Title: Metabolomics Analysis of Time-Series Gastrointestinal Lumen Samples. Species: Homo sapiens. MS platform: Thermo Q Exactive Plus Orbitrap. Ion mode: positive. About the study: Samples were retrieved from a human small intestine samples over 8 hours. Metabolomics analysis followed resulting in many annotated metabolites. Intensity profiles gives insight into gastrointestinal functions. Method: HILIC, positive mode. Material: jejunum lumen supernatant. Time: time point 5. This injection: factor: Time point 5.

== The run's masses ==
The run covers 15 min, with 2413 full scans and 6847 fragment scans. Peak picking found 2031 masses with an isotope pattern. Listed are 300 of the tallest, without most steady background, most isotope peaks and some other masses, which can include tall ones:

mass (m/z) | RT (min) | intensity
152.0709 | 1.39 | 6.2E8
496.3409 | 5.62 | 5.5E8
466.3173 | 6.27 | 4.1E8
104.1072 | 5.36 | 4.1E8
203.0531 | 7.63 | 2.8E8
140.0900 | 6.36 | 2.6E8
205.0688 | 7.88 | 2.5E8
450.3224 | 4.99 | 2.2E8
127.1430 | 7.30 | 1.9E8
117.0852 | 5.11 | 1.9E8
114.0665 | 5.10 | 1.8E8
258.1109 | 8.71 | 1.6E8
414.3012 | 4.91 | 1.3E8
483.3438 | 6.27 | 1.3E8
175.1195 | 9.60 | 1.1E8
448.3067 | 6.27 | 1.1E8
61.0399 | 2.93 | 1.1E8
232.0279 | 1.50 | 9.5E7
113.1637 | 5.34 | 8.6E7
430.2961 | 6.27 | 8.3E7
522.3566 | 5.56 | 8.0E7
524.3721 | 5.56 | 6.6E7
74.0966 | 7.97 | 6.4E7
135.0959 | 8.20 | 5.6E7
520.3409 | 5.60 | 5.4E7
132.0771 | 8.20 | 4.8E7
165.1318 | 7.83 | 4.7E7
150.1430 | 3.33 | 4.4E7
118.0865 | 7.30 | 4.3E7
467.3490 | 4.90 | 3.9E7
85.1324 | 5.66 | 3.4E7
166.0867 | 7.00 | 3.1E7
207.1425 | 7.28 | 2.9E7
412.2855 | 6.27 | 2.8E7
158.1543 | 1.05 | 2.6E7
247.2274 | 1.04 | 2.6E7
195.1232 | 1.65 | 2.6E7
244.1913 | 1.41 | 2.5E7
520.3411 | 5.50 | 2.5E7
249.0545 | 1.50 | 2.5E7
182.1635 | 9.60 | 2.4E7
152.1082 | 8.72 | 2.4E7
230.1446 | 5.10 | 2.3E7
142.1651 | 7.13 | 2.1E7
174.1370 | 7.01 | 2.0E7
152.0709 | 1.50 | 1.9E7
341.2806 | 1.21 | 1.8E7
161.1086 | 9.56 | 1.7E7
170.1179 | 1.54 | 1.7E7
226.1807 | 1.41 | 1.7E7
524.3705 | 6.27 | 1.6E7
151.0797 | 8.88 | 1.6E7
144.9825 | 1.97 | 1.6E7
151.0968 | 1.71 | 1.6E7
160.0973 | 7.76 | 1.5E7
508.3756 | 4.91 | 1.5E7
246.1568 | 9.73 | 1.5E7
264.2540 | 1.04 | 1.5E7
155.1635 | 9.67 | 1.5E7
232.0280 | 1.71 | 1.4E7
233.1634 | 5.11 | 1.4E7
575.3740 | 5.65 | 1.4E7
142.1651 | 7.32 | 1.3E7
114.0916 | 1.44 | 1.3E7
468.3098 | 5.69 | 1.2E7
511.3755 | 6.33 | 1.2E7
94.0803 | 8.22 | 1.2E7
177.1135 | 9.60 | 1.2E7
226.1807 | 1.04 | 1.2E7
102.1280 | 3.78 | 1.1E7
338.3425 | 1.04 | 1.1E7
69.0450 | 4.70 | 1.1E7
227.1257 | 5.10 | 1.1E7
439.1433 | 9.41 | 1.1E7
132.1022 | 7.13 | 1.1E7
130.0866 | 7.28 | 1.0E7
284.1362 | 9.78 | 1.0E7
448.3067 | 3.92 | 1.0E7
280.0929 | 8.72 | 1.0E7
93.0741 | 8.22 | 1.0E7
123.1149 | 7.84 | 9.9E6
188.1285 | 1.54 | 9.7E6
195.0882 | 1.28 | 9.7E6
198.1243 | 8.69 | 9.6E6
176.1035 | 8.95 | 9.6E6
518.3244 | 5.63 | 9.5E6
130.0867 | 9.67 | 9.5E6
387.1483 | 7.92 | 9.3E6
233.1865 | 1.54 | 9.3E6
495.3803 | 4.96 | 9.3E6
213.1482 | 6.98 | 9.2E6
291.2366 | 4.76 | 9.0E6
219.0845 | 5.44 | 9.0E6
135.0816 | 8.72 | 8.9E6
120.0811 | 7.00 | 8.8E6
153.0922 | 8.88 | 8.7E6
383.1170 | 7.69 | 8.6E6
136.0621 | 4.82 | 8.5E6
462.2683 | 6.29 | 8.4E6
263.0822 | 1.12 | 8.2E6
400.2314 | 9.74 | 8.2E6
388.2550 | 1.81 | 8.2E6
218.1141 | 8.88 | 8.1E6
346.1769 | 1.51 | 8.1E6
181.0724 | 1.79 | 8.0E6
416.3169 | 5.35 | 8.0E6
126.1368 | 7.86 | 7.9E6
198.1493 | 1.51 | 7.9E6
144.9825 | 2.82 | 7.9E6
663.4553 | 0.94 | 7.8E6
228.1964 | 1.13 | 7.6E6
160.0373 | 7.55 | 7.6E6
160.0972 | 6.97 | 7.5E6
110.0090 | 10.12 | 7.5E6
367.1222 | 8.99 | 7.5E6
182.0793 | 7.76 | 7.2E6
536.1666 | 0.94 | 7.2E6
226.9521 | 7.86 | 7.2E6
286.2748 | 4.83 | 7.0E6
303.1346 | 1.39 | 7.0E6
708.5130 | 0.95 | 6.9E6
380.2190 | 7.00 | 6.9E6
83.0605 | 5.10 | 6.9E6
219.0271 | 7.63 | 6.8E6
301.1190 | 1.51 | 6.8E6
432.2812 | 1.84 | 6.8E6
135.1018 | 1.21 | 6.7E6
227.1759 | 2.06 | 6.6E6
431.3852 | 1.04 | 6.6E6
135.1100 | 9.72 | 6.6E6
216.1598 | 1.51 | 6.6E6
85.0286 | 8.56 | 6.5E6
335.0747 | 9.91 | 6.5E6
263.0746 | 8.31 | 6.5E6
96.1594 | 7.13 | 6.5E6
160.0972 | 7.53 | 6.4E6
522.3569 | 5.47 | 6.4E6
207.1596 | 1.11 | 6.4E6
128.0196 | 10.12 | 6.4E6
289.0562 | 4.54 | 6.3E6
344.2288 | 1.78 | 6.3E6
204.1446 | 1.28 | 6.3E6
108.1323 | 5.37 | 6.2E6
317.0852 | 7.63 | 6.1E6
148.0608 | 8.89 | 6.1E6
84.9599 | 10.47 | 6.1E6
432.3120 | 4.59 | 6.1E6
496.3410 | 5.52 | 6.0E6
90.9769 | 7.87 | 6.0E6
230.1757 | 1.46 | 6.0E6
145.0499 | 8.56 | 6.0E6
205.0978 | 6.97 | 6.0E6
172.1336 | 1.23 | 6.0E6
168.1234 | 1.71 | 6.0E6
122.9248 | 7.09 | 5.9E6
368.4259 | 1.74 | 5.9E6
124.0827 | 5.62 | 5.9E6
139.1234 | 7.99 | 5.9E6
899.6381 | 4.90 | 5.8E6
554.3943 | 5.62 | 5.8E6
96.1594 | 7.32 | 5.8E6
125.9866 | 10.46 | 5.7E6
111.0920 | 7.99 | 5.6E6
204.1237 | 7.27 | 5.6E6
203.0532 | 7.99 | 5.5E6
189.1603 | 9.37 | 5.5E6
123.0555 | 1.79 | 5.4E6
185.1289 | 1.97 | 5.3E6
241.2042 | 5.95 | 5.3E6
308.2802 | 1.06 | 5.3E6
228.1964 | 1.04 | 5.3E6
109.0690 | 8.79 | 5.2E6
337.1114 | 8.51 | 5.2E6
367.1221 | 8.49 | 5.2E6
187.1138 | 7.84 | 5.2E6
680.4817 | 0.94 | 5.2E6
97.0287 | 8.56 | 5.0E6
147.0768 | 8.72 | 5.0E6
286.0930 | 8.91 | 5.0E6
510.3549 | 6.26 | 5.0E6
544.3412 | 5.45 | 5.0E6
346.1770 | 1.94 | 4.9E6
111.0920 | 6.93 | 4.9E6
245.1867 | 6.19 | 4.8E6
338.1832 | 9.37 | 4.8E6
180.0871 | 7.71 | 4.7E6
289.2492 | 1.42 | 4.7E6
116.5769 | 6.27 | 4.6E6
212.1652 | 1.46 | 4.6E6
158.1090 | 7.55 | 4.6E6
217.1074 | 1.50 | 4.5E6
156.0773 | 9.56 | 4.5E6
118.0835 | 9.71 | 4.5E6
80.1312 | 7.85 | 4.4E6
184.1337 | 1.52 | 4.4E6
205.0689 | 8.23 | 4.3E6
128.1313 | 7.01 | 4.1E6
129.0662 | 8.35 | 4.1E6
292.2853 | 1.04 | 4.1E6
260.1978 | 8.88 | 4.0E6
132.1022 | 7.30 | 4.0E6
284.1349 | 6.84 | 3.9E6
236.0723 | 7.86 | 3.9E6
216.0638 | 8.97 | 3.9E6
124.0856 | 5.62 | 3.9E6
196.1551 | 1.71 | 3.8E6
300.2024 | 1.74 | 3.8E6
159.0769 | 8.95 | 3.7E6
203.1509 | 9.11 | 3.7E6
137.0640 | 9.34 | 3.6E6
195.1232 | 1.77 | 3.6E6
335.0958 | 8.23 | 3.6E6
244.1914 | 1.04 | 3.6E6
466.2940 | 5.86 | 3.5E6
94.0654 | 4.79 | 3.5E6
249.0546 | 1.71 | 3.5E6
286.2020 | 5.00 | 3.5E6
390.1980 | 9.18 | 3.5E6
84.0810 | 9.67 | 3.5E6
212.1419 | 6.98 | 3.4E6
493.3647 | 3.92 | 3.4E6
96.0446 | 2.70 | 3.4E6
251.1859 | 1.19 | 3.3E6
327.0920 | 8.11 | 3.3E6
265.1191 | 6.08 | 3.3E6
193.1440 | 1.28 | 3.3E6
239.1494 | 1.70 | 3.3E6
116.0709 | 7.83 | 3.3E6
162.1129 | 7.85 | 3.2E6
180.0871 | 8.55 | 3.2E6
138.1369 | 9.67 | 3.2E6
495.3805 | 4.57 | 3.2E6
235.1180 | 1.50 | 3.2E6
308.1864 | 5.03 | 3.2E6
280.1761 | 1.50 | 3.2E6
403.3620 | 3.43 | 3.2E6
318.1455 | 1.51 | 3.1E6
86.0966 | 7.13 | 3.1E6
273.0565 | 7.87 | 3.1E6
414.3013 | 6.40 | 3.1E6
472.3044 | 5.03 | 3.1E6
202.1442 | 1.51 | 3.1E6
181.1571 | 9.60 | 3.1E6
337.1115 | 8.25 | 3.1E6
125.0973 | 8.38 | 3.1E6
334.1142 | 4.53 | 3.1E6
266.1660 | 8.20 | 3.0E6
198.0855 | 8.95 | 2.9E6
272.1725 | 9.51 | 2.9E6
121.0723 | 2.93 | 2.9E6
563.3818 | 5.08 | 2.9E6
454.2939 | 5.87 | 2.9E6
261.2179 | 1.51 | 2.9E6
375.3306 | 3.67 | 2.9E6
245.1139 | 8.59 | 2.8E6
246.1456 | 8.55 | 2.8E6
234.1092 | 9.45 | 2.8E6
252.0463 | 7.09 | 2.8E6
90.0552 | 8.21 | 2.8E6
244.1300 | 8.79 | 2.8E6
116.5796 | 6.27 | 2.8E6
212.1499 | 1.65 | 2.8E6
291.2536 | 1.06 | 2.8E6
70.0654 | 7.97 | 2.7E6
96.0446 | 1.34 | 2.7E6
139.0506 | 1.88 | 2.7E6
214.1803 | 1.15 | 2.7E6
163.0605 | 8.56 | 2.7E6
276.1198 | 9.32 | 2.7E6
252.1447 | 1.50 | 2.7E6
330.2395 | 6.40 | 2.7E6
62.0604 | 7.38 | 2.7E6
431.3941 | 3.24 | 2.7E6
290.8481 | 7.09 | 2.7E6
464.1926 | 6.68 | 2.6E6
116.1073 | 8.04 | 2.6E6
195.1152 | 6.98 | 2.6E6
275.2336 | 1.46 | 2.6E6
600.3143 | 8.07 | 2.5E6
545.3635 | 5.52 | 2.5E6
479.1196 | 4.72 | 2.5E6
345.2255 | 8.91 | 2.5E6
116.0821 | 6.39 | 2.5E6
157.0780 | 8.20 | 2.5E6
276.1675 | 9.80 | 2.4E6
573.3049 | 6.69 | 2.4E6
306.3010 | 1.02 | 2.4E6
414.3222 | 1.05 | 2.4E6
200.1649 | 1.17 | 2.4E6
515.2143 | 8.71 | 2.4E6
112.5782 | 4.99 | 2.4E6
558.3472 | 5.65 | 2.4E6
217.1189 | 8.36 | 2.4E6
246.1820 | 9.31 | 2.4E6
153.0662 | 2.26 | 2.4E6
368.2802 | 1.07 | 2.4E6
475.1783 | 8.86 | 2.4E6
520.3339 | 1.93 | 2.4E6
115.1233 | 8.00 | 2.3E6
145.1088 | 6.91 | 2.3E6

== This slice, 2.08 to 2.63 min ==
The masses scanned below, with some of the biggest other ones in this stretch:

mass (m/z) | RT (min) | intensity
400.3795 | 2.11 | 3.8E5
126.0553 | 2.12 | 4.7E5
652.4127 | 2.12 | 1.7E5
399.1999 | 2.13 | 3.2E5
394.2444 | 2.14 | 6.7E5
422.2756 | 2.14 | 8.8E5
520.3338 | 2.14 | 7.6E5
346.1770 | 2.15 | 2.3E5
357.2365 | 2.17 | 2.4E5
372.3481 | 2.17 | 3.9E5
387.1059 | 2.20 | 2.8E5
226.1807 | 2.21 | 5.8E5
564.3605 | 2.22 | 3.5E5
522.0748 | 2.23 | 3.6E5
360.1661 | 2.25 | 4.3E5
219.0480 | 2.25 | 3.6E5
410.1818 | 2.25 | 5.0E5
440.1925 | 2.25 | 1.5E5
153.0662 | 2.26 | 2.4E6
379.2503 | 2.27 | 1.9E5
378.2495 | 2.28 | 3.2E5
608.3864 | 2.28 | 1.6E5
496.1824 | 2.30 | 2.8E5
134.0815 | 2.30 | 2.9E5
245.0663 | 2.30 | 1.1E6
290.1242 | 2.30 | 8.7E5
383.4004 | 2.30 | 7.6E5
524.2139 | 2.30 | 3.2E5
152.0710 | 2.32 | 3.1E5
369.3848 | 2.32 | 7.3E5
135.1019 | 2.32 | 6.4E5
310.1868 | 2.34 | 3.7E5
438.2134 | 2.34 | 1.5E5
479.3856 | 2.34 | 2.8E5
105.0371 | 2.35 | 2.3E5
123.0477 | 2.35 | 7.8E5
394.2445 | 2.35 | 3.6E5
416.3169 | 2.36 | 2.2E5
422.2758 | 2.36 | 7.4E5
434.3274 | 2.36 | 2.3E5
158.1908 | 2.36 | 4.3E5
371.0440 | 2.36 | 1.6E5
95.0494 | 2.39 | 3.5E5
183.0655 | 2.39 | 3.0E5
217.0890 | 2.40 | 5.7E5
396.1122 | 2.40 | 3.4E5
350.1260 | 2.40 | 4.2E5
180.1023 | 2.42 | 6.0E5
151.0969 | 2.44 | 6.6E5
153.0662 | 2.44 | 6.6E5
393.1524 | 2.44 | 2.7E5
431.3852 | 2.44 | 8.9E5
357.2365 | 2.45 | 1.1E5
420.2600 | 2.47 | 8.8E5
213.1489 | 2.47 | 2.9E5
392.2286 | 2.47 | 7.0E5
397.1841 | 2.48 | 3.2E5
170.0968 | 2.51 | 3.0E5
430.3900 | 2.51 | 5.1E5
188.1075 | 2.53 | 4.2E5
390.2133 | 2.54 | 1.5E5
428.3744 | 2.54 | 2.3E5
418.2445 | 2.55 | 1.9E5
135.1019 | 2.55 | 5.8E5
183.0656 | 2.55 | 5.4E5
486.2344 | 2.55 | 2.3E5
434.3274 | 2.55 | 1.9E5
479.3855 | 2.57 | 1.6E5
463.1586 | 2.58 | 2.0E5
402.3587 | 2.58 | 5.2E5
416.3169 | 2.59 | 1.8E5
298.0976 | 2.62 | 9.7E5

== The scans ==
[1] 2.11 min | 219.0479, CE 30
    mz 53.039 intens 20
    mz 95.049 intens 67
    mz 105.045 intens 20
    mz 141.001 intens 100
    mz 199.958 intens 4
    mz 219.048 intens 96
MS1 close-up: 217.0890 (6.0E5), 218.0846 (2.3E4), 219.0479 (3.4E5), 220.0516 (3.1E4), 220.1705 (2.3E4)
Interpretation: Ion C12H11O2S+, likely [M+H]+ of C12H10O2S; structure open. Class: Benzene and substituted derivatives.
Peak formulas, by exact mass:
  m/z 219.048 precursor
  m/z 141.001 C6H5O2S+
  m/z 95.049 C6H7O+
  m/z 53.039 C4H5+
Candidates for C12H10O2S [M+H]+, with the chance of each:
  Diphenylsulfone, O=S(=O)(c1ccccc1)c1ccccc1 0.45
  something else 0.55

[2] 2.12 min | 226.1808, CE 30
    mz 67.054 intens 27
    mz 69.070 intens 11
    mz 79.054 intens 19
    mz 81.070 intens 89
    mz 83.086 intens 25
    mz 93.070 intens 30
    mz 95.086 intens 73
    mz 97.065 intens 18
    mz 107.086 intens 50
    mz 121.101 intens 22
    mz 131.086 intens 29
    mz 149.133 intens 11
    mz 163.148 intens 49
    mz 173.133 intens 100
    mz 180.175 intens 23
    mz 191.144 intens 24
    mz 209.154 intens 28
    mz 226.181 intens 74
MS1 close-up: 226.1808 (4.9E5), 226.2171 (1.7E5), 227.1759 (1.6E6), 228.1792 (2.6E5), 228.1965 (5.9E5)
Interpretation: Composition C13H24NO2+; not identified further.
Peak formulas, by exact mass:
  m/z 226.181 precursor
  m/z 209.154 C13H21O2+
  m/z 191.144 C13H19O+
  m/z 180.175 C12H22N+
  m/z 173.133 C13H17+
  m/z 163.148 C12H19+
  m/z 149.133 C11H17+
  m/z 131.086 C10H11+
  m/z 121.101 C9H13+
  m/z 107.086 C8H11+
  m/z 97.065 C6H9O+
  m/z 95.086 C7H11+
  m/z 93.070 C7H9+
  m/z 83.086 C6H11+
  m/z 81.070 C6H9+
  m/z 79.054 C6H7+
  m/z 69.070 C5H9+
  m/z 67.054 C5H7+

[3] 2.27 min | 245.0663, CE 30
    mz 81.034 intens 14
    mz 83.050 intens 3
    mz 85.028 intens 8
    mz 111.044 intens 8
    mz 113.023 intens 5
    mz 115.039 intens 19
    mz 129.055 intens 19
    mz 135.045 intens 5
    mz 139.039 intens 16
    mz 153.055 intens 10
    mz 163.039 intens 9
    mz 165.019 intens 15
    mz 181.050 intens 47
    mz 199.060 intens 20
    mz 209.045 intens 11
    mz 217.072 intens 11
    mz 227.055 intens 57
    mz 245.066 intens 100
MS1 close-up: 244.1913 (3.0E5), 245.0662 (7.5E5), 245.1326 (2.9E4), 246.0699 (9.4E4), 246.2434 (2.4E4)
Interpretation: Composition C10H13O7+; not identified further.
Peak formulas, by exact mass:
  m/z 245.066 precursor
  m/z 227.055 C10H11O6+
  m/z 209.045 C10H9O5+
  m/z 199.060 C9H11O5+
  m/z 181.050 C9H9O4+
  m/z 165.019 C8H5O4+
  m/z 163.039 C9H7O3+
  m/z 153.055 C8H9O3+
  m/z 139.039 C7H7O3+
  m/z 135.045 C8H7O2+
  m/z 129.055 C6H9O3+
  m/z 115.039 C5H7O3+
  m/z 113.023 C5H5O3+
  m/z 111.044 C6H7O2+
  m/z 85.028 C4H5O2+
  m/z 83.050 C5H7O+
  m/z 81.034 C5H5O+

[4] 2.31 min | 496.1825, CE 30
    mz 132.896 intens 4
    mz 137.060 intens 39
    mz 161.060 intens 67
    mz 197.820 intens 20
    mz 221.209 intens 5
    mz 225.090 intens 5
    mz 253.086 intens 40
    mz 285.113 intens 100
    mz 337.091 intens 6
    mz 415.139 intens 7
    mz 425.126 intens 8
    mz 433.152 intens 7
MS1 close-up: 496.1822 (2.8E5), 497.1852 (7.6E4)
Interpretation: Ion C23H30NO11+, likely [M+NH4]+ of C23H26O11; structure open.
Peak formulas, by exact mass:
  m/z 415.139 C22H23O8+
  m/z 285.113 C17H17O4+
  m/z 253.086 C16H13O3+
  m/z 161.060 C10H9O2+
  m/z 137.060 C8H9O2+

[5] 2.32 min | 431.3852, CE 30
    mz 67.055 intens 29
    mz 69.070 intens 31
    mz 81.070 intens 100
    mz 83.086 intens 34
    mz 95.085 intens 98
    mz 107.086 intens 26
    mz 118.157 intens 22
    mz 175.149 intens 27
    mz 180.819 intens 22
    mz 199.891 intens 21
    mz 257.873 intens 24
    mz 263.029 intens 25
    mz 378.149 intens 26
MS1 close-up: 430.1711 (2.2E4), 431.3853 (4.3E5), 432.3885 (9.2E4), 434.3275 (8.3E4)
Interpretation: Low-mass fragments fit 107.086 C8H11+, 95.085 C7H11+, 83.086 C6H11+, 81.070 C6H9+, 69.070 C5H9+, 67.055 C5H7+. Formula: undetermined. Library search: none.

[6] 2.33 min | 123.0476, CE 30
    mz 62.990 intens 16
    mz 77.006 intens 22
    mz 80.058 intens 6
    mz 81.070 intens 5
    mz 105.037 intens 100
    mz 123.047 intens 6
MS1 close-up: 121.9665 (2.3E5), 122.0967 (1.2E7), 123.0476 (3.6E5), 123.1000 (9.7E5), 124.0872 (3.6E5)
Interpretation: Ion C4H11O2S+, likely [M+H]+ of C4H10O2S; structure open.
Peak formulas, by exact mass:
  m/z 123.047 precursor
  m/z 105.037 C4H9OS+
  m/z 77.006 C2H5OS+
  m/z 62.990 CH3OS+
Candidates for C4H10O2S [M+H]+, with the chance of each:
  3-methylsulfinylpropan-1-ol, C[S+]([O-])CCCO (in silico) 0.09
  Thiodiglycol, OCCSCCO 0.03
  something else 0.88

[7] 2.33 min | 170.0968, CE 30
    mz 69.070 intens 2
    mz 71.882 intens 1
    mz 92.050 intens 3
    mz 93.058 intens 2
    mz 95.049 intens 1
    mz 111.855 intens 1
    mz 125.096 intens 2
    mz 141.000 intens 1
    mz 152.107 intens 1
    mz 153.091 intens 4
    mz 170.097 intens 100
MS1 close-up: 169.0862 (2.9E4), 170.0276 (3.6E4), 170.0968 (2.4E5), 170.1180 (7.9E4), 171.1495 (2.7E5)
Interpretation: Composition C12H12N+; not identified further.

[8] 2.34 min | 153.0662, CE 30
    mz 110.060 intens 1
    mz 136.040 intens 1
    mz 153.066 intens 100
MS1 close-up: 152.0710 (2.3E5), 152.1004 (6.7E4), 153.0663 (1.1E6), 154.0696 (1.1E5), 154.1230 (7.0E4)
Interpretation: Ion C7H9N2O2+, likely [M+H]+ of C7H8N2O2; structure open. This scan alone may not settle the call.
Peak formulas, by exact mass:
  m/z 153.066 precursor
  m/z 136.040 C7H6NO2+
  m/z 110.060 C6H8NO+
Candidates for C7H8N2O2 [M+H]+, with the chance of each:
  N1-Methyl-2-pyridone-5-carboxamide, Cn1cc(C(N)=O)ccc1=O 0.43
  4a,5,6,7-tetrahydrocyclopenta[d]pyrimidine-2,4-dione, O=C1N=C2CCCC2C(=O)N1 0.14
  3-Hydroxyphenylurea, NC(=O)Nc1cccc(O)c1 0.03
  something else 0.40

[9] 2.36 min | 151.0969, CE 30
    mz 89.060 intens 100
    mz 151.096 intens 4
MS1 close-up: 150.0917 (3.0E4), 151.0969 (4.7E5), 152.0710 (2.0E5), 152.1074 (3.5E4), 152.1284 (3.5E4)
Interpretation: [M+H]+ of C6H14O4, probably Triethylene glycol, OCCOCCOCCO.
Peak formulas, by exact mass:
  m/z 151.096 precursor
  m/z 89.060 C4H9O2+ (*CCOCCO)
Candidates for C6H14O4 [M+H]+, with the chance of each:
  Triethylene glycol, OCCOCCOCCO 0.81
  something else 0.19

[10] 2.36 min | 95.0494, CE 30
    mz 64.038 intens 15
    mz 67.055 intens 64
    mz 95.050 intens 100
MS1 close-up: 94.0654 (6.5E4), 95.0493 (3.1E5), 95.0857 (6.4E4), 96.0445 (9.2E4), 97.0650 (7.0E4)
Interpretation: Composition C6H7O+; not identified further. This scan alone may not settle the call.
Peak formulas, by exact mass:
  m/z 95.050 precursor
  m/z 67.055 C5H7+

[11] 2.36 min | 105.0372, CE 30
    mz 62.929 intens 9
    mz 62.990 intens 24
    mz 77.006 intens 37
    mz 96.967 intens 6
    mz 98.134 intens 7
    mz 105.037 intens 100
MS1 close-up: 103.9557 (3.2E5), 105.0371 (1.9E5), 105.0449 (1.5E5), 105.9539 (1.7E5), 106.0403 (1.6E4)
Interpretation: Elutes with scan 6, and together they fit one molecule, C4H10O2S, as [M+H]+ there and [M+H-H2O]+ here. That would make the ion C4H9OS+.
Peak formulas, by exact mass:
  m/z 105.037 precursor
  m/z 77.006 C2H5OS+
  m/z 62.990 CH3OS+
Candidates for C4H8OS [M+H]+, with the chance of each:
  S-Ethyl ethanethioate, CCSC(C)=O 0.35
  1-ethoxyethenethiol, C=C(S)OCC 0.09
  tetrahydrothiophene 1-oxide, O=S1CCCC1 0.04
  something else 0.52

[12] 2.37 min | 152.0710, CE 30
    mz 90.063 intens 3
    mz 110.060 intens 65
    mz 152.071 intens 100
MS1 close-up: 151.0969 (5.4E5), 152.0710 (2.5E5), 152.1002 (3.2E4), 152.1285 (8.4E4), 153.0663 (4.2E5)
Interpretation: Ion C8H10NO2+, likely [M+H]+ of C8H9NO2; structure open.
Peak formulas, by exact mass:
  m/z 152.071 precursor
  m/z 110.060 C6H8NO+
Candidates for C8H9NO2 [M+H]+, with the chance of each:
  Acetaminophen, CC(=O)Nc1ccc(O)cc1 0.25
  something else 0.75

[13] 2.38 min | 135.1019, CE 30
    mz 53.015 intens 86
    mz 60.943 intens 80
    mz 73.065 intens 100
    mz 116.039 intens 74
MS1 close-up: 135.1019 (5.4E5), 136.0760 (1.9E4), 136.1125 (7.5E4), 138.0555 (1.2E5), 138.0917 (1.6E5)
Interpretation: Ion C6H15O3+, likely [M+H]+ of C6H14O3; structure open. Much of the strong signal is not assigned to this ion.

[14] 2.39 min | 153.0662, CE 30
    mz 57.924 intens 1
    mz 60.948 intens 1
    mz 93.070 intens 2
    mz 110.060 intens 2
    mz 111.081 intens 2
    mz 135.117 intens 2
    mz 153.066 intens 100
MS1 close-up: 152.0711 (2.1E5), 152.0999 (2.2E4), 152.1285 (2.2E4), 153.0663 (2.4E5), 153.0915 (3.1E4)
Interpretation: Composition C7H9N2O2+; not identified further. This scan alone may not settle the call.

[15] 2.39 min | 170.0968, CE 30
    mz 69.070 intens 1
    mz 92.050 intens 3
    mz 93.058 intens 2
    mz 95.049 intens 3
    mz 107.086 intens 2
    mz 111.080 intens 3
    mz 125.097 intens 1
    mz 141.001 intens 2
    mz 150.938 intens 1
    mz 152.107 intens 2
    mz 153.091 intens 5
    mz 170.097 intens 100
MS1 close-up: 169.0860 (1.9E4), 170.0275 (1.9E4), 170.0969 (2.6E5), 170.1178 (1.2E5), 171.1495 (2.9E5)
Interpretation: Composition C12H12N+; not identified further.

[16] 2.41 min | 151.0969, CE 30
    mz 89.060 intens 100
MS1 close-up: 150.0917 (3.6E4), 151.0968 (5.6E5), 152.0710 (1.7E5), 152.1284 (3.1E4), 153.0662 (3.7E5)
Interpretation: Ion C6H15O4+, likely [M+H]+ of C6H14O4; structure open.
Peak formulas, by exact mass:
  m/z 89.060 C4H9O2+
Candidates for C6H14O4 [M+H]+, with the chance of each:
  Triethylene glycol, OCCOCCOCCO 0.41
  something else 0.59

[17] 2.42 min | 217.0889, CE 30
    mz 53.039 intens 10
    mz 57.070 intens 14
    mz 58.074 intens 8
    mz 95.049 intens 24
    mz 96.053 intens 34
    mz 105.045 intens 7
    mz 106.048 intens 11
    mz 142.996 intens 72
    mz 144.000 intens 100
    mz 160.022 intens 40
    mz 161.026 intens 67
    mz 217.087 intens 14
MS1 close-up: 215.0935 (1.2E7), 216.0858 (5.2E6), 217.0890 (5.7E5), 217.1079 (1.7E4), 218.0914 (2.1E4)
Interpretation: Reads as magnesium adduct ion (MgC4H16N3O4Na+).

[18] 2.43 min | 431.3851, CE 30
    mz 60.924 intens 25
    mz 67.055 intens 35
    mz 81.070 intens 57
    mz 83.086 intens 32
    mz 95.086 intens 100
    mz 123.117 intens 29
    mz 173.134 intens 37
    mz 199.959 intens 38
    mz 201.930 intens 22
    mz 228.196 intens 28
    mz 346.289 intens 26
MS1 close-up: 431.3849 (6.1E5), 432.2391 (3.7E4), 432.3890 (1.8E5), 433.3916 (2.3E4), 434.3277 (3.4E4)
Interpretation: Low-mass fragments fit 123.117 C9H15+, 95.086 C7H11+, 83.086 C6H11+, 81.070 C6H9+, 67.055 C5H7+. Formula: undetermined. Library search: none.

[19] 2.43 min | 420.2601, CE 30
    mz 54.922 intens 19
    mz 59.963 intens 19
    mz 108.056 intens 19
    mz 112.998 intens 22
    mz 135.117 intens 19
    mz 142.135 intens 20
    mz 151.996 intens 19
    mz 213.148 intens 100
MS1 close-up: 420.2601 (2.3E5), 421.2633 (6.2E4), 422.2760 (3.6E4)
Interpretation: Best ion formula, uncertain: C20H38NO8+. This scan alone may not settle the call.
Peak formulas, by exact mass:
  m/z 213.148 C12H21O3+
  m/z 135.117 C10H15+

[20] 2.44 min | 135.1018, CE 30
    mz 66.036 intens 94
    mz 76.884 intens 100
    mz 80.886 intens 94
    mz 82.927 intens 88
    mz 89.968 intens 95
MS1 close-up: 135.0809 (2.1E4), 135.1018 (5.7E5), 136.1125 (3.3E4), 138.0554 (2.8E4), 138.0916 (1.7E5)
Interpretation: Best ion formula, uncertain: C6H15O3+. Much of the strong signal is not assigned to this ion.

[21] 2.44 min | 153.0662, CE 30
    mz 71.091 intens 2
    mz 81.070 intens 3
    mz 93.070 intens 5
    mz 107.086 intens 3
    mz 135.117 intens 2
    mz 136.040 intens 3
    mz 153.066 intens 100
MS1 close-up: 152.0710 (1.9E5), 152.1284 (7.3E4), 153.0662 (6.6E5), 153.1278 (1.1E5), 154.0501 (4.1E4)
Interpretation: Ion C7H9N2O2+, likely [M+H]+ of C7H8N2O2; structure open.

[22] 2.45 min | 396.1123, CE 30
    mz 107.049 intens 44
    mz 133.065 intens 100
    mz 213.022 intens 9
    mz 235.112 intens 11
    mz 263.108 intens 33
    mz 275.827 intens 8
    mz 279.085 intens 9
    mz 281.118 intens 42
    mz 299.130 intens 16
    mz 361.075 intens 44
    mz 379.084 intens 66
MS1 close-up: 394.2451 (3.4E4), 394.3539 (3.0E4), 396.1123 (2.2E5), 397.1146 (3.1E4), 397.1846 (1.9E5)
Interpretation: Tentatively Enterolactone 3''-sulfate, O=C1OCC(Cc2cccc(OS(=O)(=O)O)c2)C1Cc1cccc(O)c1 or a related isomer (C18H18O7S, [M+NH4]+).
Peak formulas, by exact mass:
  m/z 361.075 C18H17O6S+
  m/z 235.112 C17H15O+
  m/z 213.022 C9H9O4S+
  m/z 133.065 C9H9O+
  m/z 107.049 C7H7O+

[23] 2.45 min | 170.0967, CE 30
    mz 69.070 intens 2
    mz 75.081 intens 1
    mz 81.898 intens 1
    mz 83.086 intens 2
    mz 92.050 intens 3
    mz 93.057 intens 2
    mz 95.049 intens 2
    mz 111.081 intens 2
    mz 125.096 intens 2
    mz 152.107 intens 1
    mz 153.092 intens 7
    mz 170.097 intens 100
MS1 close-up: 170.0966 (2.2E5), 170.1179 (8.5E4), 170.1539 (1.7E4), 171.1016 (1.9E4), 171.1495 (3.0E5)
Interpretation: Composition C12H12N+; not identified further.

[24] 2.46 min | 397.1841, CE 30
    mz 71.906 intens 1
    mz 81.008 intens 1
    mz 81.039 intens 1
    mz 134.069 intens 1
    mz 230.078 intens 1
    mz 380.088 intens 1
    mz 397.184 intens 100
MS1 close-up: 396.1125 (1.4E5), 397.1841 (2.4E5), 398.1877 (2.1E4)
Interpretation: Composition C18H30NaO8+; not identified further. Another ion of the same compound would help confirm this.

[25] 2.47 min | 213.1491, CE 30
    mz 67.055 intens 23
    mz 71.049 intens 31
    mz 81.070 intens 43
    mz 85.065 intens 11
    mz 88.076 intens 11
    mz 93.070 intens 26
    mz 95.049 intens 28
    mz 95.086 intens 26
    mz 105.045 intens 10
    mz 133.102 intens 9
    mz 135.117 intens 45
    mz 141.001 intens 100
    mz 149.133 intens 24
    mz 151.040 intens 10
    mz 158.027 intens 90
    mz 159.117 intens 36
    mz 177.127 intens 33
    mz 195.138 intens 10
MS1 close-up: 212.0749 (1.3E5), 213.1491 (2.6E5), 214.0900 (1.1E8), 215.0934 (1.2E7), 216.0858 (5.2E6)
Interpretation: Elutes with scan 19, whose fragments include this mass, so it may be a piece broken off in the ion source. From this scan alone: Ion C12H21O3+, likely [M+H]+ of C12H20O3; structure open.
Peak formulas, by exact mass:
  m/z 195.138 C12H19O2+
  m/z 177.127 C12H17O+
  m/z 159.117 C12H15+
  m/z 149.133 C11H17+
  m/z 135.117 C10H15+
  m/z 133.102 C10H13+
  m/z 95.086 C7H11+
  m/z 95.049 C6H7O+
  m/z 93.070 C7H9+
  m/z 85.065 C5H9O+
  m/z 81.070 C6H9+
  m/z 71.049 C4H7O+
  m/z 67.055 C5H7+

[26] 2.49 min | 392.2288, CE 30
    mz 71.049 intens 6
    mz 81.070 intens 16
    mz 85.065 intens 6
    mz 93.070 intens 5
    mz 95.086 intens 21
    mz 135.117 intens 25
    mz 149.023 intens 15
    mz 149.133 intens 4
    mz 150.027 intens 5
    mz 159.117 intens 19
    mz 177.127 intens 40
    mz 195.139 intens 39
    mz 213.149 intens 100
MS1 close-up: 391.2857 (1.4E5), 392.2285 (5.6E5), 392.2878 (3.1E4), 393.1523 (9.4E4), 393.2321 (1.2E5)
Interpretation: Ion C18H34NO8+, likely [M+NH4]+ of C18H30O8; structure open.
Peak formulas, by exact mass:
  m/z 213.149 C12H21O3+
  m/z 195.139 C12H19O2+
  m/z 177.127 C12H17O+
  m/z 159.117 C12H15+
  m/z 149.133 C11H17+
  m/z 149.023 C8H5O3+
  m/z 135.117 C10H15+
  m/z 95.086 C7H11+
  m/z 93.070 C7H9+
  m/z 85.065 C5H9O+
  m/z 81.070 C6H9+
  m/z 71.049 C4H7O+

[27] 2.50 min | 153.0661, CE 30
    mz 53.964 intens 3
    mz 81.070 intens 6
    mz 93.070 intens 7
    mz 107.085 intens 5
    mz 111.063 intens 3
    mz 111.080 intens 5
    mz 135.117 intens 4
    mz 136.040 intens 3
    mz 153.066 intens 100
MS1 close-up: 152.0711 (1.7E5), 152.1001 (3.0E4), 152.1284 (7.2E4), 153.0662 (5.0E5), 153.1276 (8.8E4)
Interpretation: Ion C7H9N2O2+, likely [M+H]+ of C7H8N2O2; structure open.

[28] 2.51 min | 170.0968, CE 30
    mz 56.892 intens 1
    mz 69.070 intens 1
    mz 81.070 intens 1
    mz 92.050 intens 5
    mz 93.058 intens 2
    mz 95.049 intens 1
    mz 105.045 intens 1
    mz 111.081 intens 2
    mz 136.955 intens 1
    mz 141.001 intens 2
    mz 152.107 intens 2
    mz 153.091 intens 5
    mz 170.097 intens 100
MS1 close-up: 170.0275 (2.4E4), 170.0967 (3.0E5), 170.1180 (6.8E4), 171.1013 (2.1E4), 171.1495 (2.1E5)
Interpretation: Composition C12H12N+; not identified further.

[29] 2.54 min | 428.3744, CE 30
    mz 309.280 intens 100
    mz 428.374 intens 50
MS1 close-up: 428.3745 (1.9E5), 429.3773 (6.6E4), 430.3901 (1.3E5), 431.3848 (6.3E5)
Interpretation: Composition C25H50NO4+; not identified further.
Peak formulas, by exact mass:
  m/z 428.374 precursor
  m/z 309.280 C20H37O2+

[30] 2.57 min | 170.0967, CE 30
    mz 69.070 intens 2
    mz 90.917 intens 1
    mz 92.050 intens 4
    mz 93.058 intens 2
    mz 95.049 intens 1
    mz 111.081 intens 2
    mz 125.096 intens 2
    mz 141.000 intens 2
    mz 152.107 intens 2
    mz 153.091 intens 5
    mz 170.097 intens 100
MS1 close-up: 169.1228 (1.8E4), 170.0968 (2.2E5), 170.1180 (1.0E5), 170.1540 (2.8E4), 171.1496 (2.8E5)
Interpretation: Composition C12H12N+; not identified further.

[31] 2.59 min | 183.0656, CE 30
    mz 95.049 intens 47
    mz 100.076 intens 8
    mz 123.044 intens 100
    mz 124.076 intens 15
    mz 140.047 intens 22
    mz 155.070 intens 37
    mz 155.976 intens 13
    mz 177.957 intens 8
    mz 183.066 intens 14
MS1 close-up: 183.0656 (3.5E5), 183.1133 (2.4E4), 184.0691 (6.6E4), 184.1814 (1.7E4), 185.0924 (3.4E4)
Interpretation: Composition C9H11O4+; not identified further.
Peak formulas, by exact mass:
  m/z 183.066 precursor
  m/z 155.070 C8H11O3+
  m/z 140.047 C7H8O3+•
  m/z 123.044 C7H7O2+
  m/z 95.049 C6H7O+

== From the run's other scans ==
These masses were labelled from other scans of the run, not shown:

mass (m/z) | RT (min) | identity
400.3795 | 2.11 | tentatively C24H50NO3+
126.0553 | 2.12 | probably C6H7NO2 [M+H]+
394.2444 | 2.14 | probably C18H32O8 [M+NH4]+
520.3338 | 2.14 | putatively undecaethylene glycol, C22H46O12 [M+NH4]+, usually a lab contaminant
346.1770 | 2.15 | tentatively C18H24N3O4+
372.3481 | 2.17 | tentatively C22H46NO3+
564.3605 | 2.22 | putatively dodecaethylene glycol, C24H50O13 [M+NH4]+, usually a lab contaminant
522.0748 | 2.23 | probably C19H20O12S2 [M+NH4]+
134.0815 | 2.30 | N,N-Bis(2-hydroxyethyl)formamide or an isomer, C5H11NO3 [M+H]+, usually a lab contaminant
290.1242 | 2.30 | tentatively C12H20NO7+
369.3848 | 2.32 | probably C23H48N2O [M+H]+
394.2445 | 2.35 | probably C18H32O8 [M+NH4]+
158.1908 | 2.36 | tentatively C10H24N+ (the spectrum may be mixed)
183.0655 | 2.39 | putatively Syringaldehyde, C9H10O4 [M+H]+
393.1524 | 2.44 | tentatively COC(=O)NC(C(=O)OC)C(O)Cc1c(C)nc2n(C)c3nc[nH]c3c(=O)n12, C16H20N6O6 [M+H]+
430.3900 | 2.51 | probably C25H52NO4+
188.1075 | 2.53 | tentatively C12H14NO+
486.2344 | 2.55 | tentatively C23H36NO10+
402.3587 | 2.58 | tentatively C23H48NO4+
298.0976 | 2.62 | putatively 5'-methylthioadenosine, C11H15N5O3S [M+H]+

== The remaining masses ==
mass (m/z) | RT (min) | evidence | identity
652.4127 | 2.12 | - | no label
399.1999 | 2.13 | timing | probably [M+Na]+ of the molecule that gives 394.2444 (C18H32O8)
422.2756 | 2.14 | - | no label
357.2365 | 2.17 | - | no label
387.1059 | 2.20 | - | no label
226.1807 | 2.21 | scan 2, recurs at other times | C13H24NO2+ (perhaps background, or a peak's tail)
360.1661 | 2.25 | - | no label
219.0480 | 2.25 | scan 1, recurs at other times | probably C12H10O2S [M+H]+ (perhaps background, or a peak's tail)
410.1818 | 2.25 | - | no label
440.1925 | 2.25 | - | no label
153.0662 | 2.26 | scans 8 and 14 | probably C7H8N2O2 [M+H]+
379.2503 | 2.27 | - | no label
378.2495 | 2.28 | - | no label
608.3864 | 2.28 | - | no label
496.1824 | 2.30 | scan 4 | probably C23H26O11 [M+NH4]+
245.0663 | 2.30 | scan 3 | C10H13O7+
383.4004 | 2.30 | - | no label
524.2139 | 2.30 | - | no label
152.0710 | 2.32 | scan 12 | probably C8H9NO2 [M+H]+
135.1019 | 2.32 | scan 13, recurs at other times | probably C6H14O3 [M+H]+ (the spectrum may be mixed) (perhaps background, or a peak's tail)
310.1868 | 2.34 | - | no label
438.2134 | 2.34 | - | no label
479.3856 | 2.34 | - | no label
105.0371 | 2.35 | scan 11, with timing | probably [M+H-H2O]+ of the molecule that gives 123.0477 (C4H10O2S)
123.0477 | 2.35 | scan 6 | probably C4H10O2S [M+H]+
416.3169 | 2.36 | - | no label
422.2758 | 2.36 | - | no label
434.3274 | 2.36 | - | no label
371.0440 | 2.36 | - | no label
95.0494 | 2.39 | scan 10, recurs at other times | probably C6H7O+ (perhaps background, or a peak's tail)
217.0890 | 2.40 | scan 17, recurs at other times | probably a magnesium adduct ion (perhaps background, or a peak's tail)
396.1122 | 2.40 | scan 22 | tentatively Enterolactone 3''-sulfate or an isomer, C18H18O7S [M+NH4]+
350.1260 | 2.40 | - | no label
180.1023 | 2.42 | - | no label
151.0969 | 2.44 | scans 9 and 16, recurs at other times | likely Triethylene glycol, C6H14O4 [M+H]+, usually a lab contaminant (perhaps background, or a peak's tail)
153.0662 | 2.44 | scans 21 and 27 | probably C7H8N2O2 [M+H]+
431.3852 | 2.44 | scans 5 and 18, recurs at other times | no label (perhaps background, or a peak's tail)
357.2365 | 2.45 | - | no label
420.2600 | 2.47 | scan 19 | tentatively C20H38NO8+
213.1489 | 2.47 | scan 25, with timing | C12H21O3+, probably an in-source fragment of the molecule that gives 392.2286 (C18H30O8)
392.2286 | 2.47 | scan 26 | probably C18H30O8 [M+NH4]+
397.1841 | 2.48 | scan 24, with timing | probably [M+Na]+ of the molecule that gives 392.2286 (C18H30O8)
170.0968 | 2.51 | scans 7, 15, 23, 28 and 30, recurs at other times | probably C12H12N+ (perhaps background, or a peak's tail)
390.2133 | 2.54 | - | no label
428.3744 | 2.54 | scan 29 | C25H50NO4+
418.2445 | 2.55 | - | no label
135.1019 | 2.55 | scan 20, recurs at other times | tentatively C6H15O3+ (the spectrum may be mixed) (perhaps background, or a peak's tail)
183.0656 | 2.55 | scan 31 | C9H11O4+
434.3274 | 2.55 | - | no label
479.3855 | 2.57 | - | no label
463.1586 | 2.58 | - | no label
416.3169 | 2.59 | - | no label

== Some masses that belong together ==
- At 2.14 min, 2 masses probably come from one molecule, C18H32O8: 394.2444 [M+NH4]+ and 399.1999 [M+Na]+.
- At 2.35 min, 2 masses probably come from one molecule, C4H10O2S: 123.0477 [M+H]+ and 105.0371 [M+H-H2O]+.
- At 2.47 min, 3 masses probably come from one molecule, C18H30O8: 392.2286 [M+NH4]+, 397.1841 [M+Na]+ and 213.1489 fragment.